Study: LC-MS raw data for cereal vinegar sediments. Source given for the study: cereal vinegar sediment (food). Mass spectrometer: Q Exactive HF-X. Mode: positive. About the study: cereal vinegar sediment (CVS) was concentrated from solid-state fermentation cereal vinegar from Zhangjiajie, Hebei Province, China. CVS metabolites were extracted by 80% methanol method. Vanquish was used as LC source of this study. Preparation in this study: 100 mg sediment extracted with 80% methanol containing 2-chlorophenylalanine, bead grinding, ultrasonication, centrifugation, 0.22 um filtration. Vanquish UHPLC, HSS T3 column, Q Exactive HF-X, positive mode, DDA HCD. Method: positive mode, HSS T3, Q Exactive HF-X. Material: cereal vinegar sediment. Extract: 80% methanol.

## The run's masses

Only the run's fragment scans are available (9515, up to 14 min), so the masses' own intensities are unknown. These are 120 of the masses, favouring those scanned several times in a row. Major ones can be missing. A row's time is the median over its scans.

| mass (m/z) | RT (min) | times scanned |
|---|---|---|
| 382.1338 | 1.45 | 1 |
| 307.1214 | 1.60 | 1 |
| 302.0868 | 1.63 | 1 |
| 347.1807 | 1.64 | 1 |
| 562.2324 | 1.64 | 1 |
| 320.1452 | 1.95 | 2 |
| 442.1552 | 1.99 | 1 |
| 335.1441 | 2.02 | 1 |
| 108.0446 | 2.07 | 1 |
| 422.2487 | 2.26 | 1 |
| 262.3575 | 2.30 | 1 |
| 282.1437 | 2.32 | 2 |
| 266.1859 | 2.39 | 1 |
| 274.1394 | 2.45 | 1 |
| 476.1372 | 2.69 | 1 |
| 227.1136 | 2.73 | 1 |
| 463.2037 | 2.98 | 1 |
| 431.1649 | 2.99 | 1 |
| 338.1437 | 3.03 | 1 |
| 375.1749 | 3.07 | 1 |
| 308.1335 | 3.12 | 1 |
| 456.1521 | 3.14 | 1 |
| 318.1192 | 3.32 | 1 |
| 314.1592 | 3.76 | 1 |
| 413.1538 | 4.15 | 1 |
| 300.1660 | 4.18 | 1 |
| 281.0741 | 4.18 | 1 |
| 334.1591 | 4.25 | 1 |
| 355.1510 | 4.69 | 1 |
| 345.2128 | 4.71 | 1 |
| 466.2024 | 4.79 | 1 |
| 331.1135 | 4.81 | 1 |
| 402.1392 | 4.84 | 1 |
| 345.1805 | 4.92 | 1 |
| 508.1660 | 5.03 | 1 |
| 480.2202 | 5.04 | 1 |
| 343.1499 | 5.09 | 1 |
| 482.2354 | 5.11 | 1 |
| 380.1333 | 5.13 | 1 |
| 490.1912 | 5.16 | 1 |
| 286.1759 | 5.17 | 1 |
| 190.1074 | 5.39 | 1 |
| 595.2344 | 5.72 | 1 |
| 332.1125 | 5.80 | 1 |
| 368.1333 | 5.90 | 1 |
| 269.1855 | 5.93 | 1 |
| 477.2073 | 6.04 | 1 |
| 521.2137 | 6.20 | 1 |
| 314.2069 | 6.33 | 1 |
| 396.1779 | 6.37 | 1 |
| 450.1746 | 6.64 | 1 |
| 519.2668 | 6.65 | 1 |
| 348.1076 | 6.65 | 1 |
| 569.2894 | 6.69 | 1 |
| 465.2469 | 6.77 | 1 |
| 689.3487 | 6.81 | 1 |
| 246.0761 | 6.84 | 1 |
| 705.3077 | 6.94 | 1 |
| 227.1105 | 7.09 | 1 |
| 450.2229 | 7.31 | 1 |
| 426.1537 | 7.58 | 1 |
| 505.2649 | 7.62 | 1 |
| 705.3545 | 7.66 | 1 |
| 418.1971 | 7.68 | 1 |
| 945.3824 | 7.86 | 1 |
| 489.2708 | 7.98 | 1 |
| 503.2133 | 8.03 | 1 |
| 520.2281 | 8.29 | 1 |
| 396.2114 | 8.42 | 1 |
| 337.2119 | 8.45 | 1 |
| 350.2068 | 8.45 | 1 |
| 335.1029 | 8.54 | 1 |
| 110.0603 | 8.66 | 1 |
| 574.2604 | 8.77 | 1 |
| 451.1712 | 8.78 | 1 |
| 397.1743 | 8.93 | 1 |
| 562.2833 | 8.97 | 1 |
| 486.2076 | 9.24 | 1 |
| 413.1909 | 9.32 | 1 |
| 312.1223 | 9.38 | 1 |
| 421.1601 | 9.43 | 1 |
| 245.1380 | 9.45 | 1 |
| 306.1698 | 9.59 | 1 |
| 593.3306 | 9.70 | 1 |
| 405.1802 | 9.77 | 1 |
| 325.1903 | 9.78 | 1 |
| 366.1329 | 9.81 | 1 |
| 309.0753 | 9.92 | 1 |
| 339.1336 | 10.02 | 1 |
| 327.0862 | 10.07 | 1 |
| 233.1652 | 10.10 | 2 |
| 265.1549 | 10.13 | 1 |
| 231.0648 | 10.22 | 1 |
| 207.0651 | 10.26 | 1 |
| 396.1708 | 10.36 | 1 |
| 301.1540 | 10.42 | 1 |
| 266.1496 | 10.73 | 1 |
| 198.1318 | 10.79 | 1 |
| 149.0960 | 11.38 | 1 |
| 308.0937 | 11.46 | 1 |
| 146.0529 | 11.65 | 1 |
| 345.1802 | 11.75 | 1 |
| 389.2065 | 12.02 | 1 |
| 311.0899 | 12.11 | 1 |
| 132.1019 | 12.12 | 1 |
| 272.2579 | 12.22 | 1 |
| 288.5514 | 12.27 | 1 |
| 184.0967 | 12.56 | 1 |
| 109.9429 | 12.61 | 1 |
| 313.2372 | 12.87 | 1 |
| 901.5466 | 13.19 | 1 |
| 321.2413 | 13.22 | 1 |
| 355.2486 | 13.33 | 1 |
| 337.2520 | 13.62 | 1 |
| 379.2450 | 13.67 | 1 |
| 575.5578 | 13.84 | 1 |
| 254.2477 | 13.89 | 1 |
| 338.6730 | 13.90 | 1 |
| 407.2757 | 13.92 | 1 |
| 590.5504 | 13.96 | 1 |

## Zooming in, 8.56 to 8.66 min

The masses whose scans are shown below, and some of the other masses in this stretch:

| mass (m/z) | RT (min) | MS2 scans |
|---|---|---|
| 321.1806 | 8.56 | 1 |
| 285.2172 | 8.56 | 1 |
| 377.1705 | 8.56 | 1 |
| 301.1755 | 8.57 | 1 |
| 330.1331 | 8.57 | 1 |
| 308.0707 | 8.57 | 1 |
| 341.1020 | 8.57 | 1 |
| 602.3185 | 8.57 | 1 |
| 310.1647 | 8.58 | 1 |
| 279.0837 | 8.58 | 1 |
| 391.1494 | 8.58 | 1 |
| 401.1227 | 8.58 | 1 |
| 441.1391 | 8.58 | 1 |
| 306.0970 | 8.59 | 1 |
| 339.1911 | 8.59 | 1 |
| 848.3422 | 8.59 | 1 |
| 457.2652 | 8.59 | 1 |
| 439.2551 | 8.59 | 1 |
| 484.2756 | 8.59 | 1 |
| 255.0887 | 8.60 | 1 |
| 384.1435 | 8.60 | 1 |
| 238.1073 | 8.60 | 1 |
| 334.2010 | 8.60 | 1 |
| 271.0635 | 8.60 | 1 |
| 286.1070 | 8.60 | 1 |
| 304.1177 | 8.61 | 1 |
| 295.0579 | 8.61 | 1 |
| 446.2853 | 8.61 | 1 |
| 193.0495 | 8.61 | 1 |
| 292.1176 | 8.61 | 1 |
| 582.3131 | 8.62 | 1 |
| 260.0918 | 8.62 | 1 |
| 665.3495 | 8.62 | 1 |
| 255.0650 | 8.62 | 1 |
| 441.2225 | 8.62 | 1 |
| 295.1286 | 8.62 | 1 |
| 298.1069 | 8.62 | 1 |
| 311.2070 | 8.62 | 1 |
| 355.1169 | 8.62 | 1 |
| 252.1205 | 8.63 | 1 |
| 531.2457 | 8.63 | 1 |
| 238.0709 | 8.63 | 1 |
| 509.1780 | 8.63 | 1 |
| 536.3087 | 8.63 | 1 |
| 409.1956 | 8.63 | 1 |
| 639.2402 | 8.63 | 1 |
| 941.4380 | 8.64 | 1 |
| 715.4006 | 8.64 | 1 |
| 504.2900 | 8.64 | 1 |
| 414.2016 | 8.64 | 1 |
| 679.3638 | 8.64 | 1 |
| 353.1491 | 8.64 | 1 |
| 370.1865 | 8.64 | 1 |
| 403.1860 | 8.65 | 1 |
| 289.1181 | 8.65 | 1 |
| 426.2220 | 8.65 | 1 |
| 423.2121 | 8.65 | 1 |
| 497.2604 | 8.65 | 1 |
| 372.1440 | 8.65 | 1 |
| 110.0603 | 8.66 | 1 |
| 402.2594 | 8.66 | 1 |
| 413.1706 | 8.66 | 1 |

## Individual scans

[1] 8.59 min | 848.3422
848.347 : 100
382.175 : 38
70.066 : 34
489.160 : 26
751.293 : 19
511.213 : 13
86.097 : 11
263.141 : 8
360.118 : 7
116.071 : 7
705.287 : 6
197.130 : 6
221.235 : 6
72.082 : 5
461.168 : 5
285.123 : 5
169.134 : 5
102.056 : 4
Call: By mass alone: 169.134 C9H17N2O+, 116.071 C5H10NO2+, 102.056 C4H8NO2+, 86.097 C5H12N+, 72.082 C4H10N+, 70.066 C4H8N+. Possible markers: 86.097 (leucine or isoleucine immonium), 70.066 (proline immonium).

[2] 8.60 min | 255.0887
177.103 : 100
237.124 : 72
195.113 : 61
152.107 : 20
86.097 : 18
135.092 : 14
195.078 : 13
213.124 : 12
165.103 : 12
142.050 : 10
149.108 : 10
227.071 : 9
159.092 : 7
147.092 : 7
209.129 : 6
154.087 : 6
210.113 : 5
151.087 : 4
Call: By mass alone: 165.103 C9H13N2O+, 159.092 C10H11N2+, 154.087 C8H12NO2+, 152.107 C9H14NO+, 149.108 C9H13N2+, 147.092 C9H11N2+, 135.092 C8H11N2+, 86.097 C5H12N+. Possible markers: 86.097 (leucine or isoleucine immonium).

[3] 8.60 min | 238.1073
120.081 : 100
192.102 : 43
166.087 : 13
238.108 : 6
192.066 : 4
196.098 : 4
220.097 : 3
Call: Composition C12H16NO4+; not identified further. (p = 1.00).
Fragment ions: 238.108 = precursor; 192.102 = C11H14NO2+ loss of CH2O2; 166.087 = C9H12NO2+ loss of C3H4O2; 120.081 = C8H10N+ loss of C4H6O4

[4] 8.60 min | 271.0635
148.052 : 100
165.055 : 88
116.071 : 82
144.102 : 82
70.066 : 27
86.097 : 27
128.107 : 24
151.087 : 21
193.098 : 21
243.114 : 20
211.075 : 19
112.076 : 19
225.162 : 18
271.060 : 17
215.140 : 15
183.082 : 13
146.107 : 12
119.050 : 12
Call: By mass alone: 70.066 C4H8N+. Possible markers: 70.066 (proline immonium).

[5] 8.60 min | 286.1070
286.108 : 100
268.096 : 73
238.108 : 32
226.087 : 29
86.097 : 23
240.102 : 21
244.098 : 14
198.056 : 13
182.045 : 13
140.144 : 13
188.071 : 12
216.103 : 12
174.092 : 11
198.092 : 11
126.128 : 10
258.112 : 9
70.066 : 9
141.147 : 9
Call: Composition C16H16NO4+; not identified further.

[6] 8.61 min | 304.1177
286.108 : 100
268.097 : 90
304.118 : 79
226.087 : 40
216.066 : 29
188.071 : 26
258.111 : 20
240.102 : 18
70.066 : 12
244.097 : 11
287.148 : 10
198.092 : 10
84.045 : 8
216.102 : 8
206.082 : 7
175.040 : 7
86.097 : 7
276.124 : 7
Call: Composition C16H18NO5+; not identified further. (p = 1.00).
Fragment ions: 304.118 = precursor; 286.108 = C16H16NO4+ loss of H2O; 276.124 = C15H18NO4+ loss of CO; 268.097 = C16H14NO3+ loss of 2 H2O; 240.102 = C15H14NO2+ loss of CH2O2 + H2O; 226.087 = C14H12NO2+ loss of C2H6O3; 216.102 = C13H14NO2+ loss of C3H4O3; 216.066 = C12H10NO3+ loss of C4H8O2; 206.082 = C11H12NO3+ loss of C5H6O2; 198.092 = C13H12NO+ loss of C3H6O4; 188.071 = C11H10NO2+ loss of C5H8O3; 175.040 = C10H7O3+ loss of C6H11NO2; 86.097 = C5H12N+; 84.045 = C4H6NO+; 70.066 = C4H8N+

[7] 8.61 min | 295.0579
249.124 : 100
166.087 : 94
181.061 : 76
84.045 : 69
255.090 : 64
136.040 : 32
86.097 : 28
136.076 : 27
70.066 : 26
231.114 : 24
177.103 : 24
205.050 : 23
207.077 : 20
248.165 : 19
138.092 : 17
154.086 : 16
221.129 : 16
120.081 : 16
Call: By mass alone: 136.076 C8H10NO+, 120.081 C8H10N+, 86.097 C5H12N+, 84.045 C4H6NO+, 70.066 C4H8N+. Possible markers: 136.076 (tyrosine immonium), 120.081 (phenylalanine immonium), 86.097 (leucine or isoleucine immonium).

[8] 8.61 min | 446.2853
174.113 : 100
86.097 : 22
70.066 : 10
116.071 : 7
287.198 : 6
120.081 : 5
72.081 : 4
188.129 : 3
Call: By mass alone: 174.113 C8H16NO3+, 116.071 C5H10NO2+, 86.097 C5H12N+, 70.066 C4H8N+. Possible markers: 86.097 (leucine or isoleucine immonium). Ranked ion formulas (unconfirmed): C21H40N3O7+ 0.26.

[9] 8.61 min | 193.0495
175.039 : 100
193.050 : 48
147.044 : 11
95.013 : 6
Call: Composition C10H9O4+; not identified further. (p = 1.00).
Fragment ions: 193.050 = precursor; 175.039 = C10H7O3+ loss of H2O; 147.044 = C9H7O2+ loss of CH2O2; 95.013 = C5H3O2+ loss of C5H6O2

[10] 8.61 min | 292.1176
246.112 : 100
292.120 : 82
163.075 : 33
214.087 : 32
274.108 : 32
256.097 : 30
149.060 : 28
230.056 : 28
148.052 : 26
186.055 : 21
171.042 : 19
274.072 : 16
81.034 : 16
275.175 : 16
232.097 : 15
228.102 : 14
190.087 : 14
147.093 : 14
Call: Composition C15H18NO5+; not identified further. (p = 1.00).
Fragment ions: 292.120 = precursor; 274.108 = C15H16NO4+ loss of H2O; 256.097 = C15H14NO3+ loss of 2 H2O; 232.097 = C13H14NO3+ loss of C2H4O2; 228.102 = C14H14NO2+ loss of CH2O2 + H2O; 214.087 = C13H12NO2+ loss of C2H6O3; 190.087 = C11H12NO2+ loss of C4H6O3; 186.055 = C11H8NO2+ loss of C4H10O3; 163.075 = C10H11O2+ loss of C5H7NO3; 149.060 = C9H9O2+ loss of C6H9NO3; 148.052 = C9H8O2+•; 81.034 = C5H5O+

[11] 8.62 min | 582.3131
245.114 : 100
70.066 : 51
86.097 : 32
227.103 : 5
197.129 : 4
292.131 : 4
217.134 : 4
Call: Composition C27H44N5O9+; not identified further. (p = 0.98).
Fragment ions: 292.131 = C14H18N3O4+; 245.114 = C10H17N2O5+; 227.103 = C10H15N2O4+; 197.129 = C10H17N2O2+; 86.097 = C5H12N+; 70.066 = C4H8N+

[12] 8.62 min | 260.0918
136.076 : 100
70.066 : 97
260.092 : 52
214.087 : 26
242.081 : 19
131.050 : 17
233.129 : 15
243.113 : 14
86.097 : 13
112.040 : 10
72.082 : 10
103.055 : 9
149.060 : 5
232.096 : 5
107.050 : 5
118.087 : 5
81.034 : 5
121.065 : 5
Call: Composition C14H14NO4+; not identified further. (p = 1.00).
Fragment ions: 260.092 = precursor; 214.087 = C13H12NO2+ loss of CH2O2; 149.060 = C9H9O2+ loss of C5H5NO2; 136.076 = C8H10NO+ loss of C6H4O3; 131.050 = C9H7O+ loss of C5H7NO3; 121.065 = C8H9O+ loss of C6H5NO3; 112.040 = C5H6NO2+ loss of C9H8O2; 107.050 = C7H7O+ loss of C7H7NO3; 103.055 = C8H7+ loss of C6H7NO4; 81.034 = C5H5O+ loss of C9H9NO3; 70.066 = C4H8N+ loss of C10H6O4

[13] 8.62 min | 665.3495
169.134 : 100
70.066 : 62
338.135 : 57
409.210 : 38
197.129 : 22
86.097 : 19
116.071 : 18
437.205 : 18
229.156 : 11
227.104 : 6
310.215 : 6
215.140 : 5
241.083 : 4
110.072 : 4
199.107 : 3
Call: By mass alone: 169.134 C9H17N2O+, 116.071 C5H10NO2+, 86.097 C5H12N+, 70.066 C4H8N+. Possible markers: 86.097 (leucine or isoleucine immonium), 70.066 (proline immonium).

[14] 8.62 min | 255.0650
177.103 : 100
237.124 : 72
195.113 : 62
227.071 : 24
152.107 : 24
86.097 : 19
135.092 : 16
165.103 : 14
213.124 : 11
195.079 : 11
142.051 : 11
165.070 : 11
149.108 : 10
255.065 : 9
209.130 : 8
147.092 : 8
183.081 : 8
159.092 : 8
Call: Losses from the precursor: CO to 227.071. By mass alone: 147.092 C9H11N2+, 135.092 C8H11N2+, 86.097 C5H12N+. Possible markers: 86.097 (leucine or isoleucine immonium).

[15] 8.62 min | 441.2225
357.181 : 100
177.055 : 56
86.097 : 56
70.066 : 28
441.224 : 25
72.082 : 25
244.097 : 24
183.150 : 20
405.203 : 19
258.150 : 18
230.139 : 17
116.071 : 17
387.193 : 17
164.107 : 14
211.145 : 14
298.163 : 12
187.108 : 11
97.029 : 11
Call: Losses from the precursor: 2 H2O to 405.203, 3 H2O to 387.193. By mass alone: 116.071 C5H10NO2+, 97.029 C5H5O2+, 86.097 C5H12N+, 72.082 C4H10N+, 70.066 C4H8N+. Possible markers: 86.097 (leucine or isoleucine immonium), 70.066 (proline immonium). Ranked ion formulas (unconfirmed): C21H33N2O8+ 0.47.

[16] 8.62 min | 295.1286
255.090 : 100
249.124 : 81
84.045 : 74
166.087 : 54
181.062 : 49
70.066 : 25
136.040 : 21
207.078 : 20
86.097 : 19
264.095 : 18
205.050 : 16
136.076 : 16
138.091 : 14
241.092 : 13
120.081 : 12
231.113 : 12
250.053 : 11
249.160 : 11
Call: C14H19N2O5+; most likely C14H18N2O5 as [M+H]+. No structure assigned. (p = 0.86).
Fragment ions: 249.124 = C13H17N2O3+ loss of CH2O2; 231.113 = C13H15N2O2+ loss of CH2O2 + H2O; 207.078 = C10H11N2O3+ loss of C4H8O2; 205.050 = C11H9O4+ loss of C3H10N2O; 181.062 = C8H9N2O3+ loss of C6H10O2; 166.087 = C9H12NO2+ loss of C5H7NO3; 138.091 = C8H12NO+ loss of C6H7NO4; 136.076 = C8H10NO+ loss of C6H9NO4; 136.040 = C7H6NO2+ loss of C7H13NO3; 120.081 = C8H10N+ loss of C6H9NO5; 86.097 = C5H12N+; 84.045 = C4H6NO+; 70.066 = C4H8N+

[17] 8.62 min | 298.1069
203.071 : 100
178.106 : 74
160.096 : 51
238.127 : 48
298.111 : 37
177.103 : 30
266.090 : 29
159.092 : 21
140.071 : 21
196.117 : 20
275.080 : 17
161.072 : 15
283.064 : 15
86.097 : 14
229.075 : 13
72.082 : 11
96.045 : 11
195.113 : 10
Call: Ion formula probably C17H16NO4+.

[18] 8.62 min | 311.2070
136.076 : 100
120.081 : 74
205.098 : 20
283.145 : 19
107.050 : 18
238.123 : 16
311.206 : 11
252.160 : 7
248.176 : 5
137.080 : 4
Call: Ranked ion formulas (unconfirmed): C15H27N4O3+ 0.81. Top candidate: [M+H]+ of C15H26N4O3. Assuming C15H27N4O3+: assigned product ions: 252.160 C14H22NO3+, 248.176 C14H22N3O+, 136.076 C8H10NO+, 120.081 C8H10N+, 107.050 C7H7O+.

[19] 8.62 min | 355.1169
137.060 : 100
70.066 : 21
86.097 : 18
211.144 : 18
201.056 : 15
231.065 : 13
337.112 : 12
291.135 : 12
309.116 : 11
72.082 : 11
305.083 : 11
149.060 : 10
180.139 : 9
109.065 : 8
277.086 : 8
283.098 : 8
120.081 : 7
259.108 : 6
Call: By mass alone: 120.081 C8H10N+, 109.065 C7H9O+, 86.097 C5H12N+, 72.082 C4H10N+, 70.066 C4H8N+. Possible markers: 86.097 (leucine or isoleucine immonium), 70.066 (proline immonium). Ranked ion formulas (unconfirmed): C12H23N2O8S+ 0.22.

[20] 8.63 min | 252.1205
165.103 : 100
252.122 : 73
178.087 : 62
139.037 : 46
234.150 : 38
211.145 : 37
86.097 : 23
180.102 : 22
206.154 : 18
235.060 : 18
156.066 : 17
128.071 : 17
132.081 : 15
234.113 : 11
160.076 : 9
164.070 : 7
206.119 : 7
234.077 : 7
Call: By mass alone: 128.071 C6H10NO2+, 86.097 C5H12N+. Possible markers: 86.097 (leucine or isoleucine immonium).

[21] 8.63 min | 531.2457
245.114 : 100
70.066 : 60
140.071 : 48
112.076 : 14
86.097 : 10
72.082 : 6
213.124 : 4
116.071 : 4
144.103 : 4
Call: By mass alone: 140.071 C7H10NO2+, 112.076 C6H10NO+, 86.097 C5H12N+, 70.066 C4H8N+. Possible markers: 70.066 (proline immonium).

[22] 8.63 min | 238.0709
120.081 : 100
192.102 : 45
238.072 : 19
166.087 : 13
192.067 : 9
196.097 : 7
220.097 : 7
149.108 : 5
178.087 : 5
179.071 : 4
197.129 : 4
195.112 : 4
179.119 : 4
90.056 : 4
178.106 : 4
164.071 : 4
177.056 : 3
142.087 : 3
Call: C11H12NO5+; most likely C11H11NO5 as [M+H]+. No structure assigned. (p = 0.86).
Candidates for C11H11NO5 [M+H]+, with the chance of each: N-(carboxycarbonyl)-phenylalanine, O=C(O)C(=O)NC(Cc1ccccc1)C(=O)O: 14%; something else: 86%
Fragment ions: 238.072 = precursor; 192.067 = C10H10NO3+ loss of CH2O2; 166.087 = C9H12NO2+ loss of C2O3; 120.081 = C8H10N+ loss of C3H2O5

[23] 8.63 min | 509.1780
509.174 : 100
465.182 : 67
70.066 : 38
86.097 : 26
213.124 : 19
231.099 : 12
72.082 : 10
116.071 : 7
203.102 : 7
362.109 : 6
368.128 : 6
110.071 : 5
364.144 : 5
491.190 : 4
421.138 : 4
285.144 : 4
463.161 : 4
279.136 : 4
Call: By mass alone: 116.071 C5H10NO2+, 110.071 C5H8N3+, 86.097 C5H12N+, 72.082 C4H10N+, 70.066 C4H8N+. Possible markers: 86.097 (leucine or isoleucine immonium), 70.066 (proline immonium).

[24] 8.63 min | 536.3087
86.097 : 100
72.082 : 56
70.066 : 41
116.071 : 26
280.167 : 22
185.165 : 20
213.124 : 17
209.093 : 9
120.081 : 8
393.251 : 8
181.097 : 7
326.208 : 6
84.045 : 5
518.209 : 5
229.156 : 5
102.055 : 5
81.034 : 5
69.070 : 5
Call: By mass alone: 120.081 C8H10N+, 116.071 C5H10NO2+, 86.097 C5H12N+, 84.045 C4H6NO+, 72.082 C4H10N+, 70.066 C4H8N+. Possible markers: 86.097 (leucine or isoleucine immonium), 70.066 (proline immonium).

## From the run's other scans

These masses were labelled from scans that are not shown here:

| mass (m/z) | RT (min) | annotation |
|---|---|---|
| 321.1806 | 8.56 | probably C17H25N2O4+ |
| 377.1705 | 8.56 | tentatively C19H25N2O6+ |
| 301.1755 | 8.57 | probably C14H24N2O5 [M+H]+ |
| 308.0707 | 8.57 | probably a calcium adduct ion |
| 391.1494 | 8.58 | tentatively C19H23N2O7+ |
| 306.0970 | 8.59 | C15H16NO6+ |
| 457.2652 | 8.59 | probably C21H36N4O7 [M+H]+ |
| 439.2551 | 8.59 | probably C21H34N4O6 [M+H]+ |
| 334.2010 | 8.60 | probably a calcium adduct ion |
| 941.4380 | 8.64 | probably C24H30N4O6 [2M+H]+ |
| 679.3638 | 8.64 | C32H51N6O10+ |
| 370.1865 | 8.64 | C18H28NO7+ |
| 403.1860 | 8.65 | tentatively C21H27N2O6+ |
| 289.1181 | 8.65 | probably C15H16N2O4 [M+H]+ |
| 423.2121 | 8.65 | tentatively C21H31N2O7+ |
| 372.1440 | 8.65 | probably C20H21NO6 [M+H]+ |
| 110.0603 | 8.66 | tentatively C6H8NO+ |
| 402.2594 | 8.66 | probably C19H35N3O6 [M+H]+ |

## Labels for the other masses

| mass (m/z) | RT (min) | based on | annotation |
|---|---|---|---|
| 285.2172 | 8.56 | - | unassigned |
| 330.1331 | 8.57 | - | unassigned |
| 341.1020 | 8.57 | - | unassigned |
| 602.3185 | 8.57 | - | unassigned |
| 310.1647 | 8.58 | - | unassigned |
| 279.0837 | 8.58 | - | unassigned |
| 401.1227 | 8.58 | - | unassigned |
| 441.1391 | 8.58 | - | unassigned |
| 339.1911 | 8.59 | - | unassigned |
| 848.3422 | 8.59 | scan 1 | unassigned |
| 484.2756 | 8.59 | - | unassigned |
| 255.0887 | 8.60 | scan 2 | unassigned |
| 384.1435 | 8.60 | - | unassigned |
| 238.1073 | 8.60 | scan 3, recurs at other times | C12H16NO4+ (perhaps background, or a peak's tail) |
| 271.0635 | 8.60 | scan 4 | unassigned |
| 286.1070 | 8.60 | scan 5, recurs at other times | probably C16H16NO4+ (perhaps background, or a peak's tail) |
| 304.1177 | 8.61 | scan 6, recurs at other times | C16H18NO5+ (perhaps background, or a peak's tail) |
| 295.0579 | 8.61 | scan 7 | unassigned |
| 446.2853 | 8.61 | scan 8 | unassigned |
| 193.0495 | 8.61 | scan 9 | C10H9O4+ |
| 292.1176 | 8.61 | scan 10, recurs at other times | C15H18NO5+ (perhaps background, or a peak's tail) |
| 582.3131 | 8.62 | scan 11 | C27H44N5O9+ |
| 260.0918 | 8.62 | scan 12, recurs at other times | C14H14NO4+ (perhaps background, or a peak's tail) |
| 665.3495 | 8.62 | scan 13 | unassigned |
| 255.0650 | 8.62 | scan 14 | unassigned |
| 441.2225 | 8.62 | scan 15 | unassigned |
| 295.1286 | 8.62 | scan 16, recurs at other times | probably C14H18N2O5 [M+H]+ (perhaps background, or a peak's tail) |
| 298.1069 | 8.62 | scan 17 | tentatively C17H16NO4+ |
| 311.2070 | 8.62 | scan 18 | unassigned |
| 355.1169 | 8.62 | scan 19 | unassigned |
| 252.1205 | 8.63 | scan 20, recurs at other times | unassigned (perhaps background, or a peak's tail) |
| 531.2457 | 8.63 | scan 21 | unassigned |
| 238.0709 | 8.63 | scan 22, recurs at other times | probably C11H11NO5 [M+H]+ (perhaps background, or a peak's tail) |
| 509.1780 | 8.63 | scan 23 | unassigned |
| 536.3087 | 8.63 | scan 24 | unassigned |
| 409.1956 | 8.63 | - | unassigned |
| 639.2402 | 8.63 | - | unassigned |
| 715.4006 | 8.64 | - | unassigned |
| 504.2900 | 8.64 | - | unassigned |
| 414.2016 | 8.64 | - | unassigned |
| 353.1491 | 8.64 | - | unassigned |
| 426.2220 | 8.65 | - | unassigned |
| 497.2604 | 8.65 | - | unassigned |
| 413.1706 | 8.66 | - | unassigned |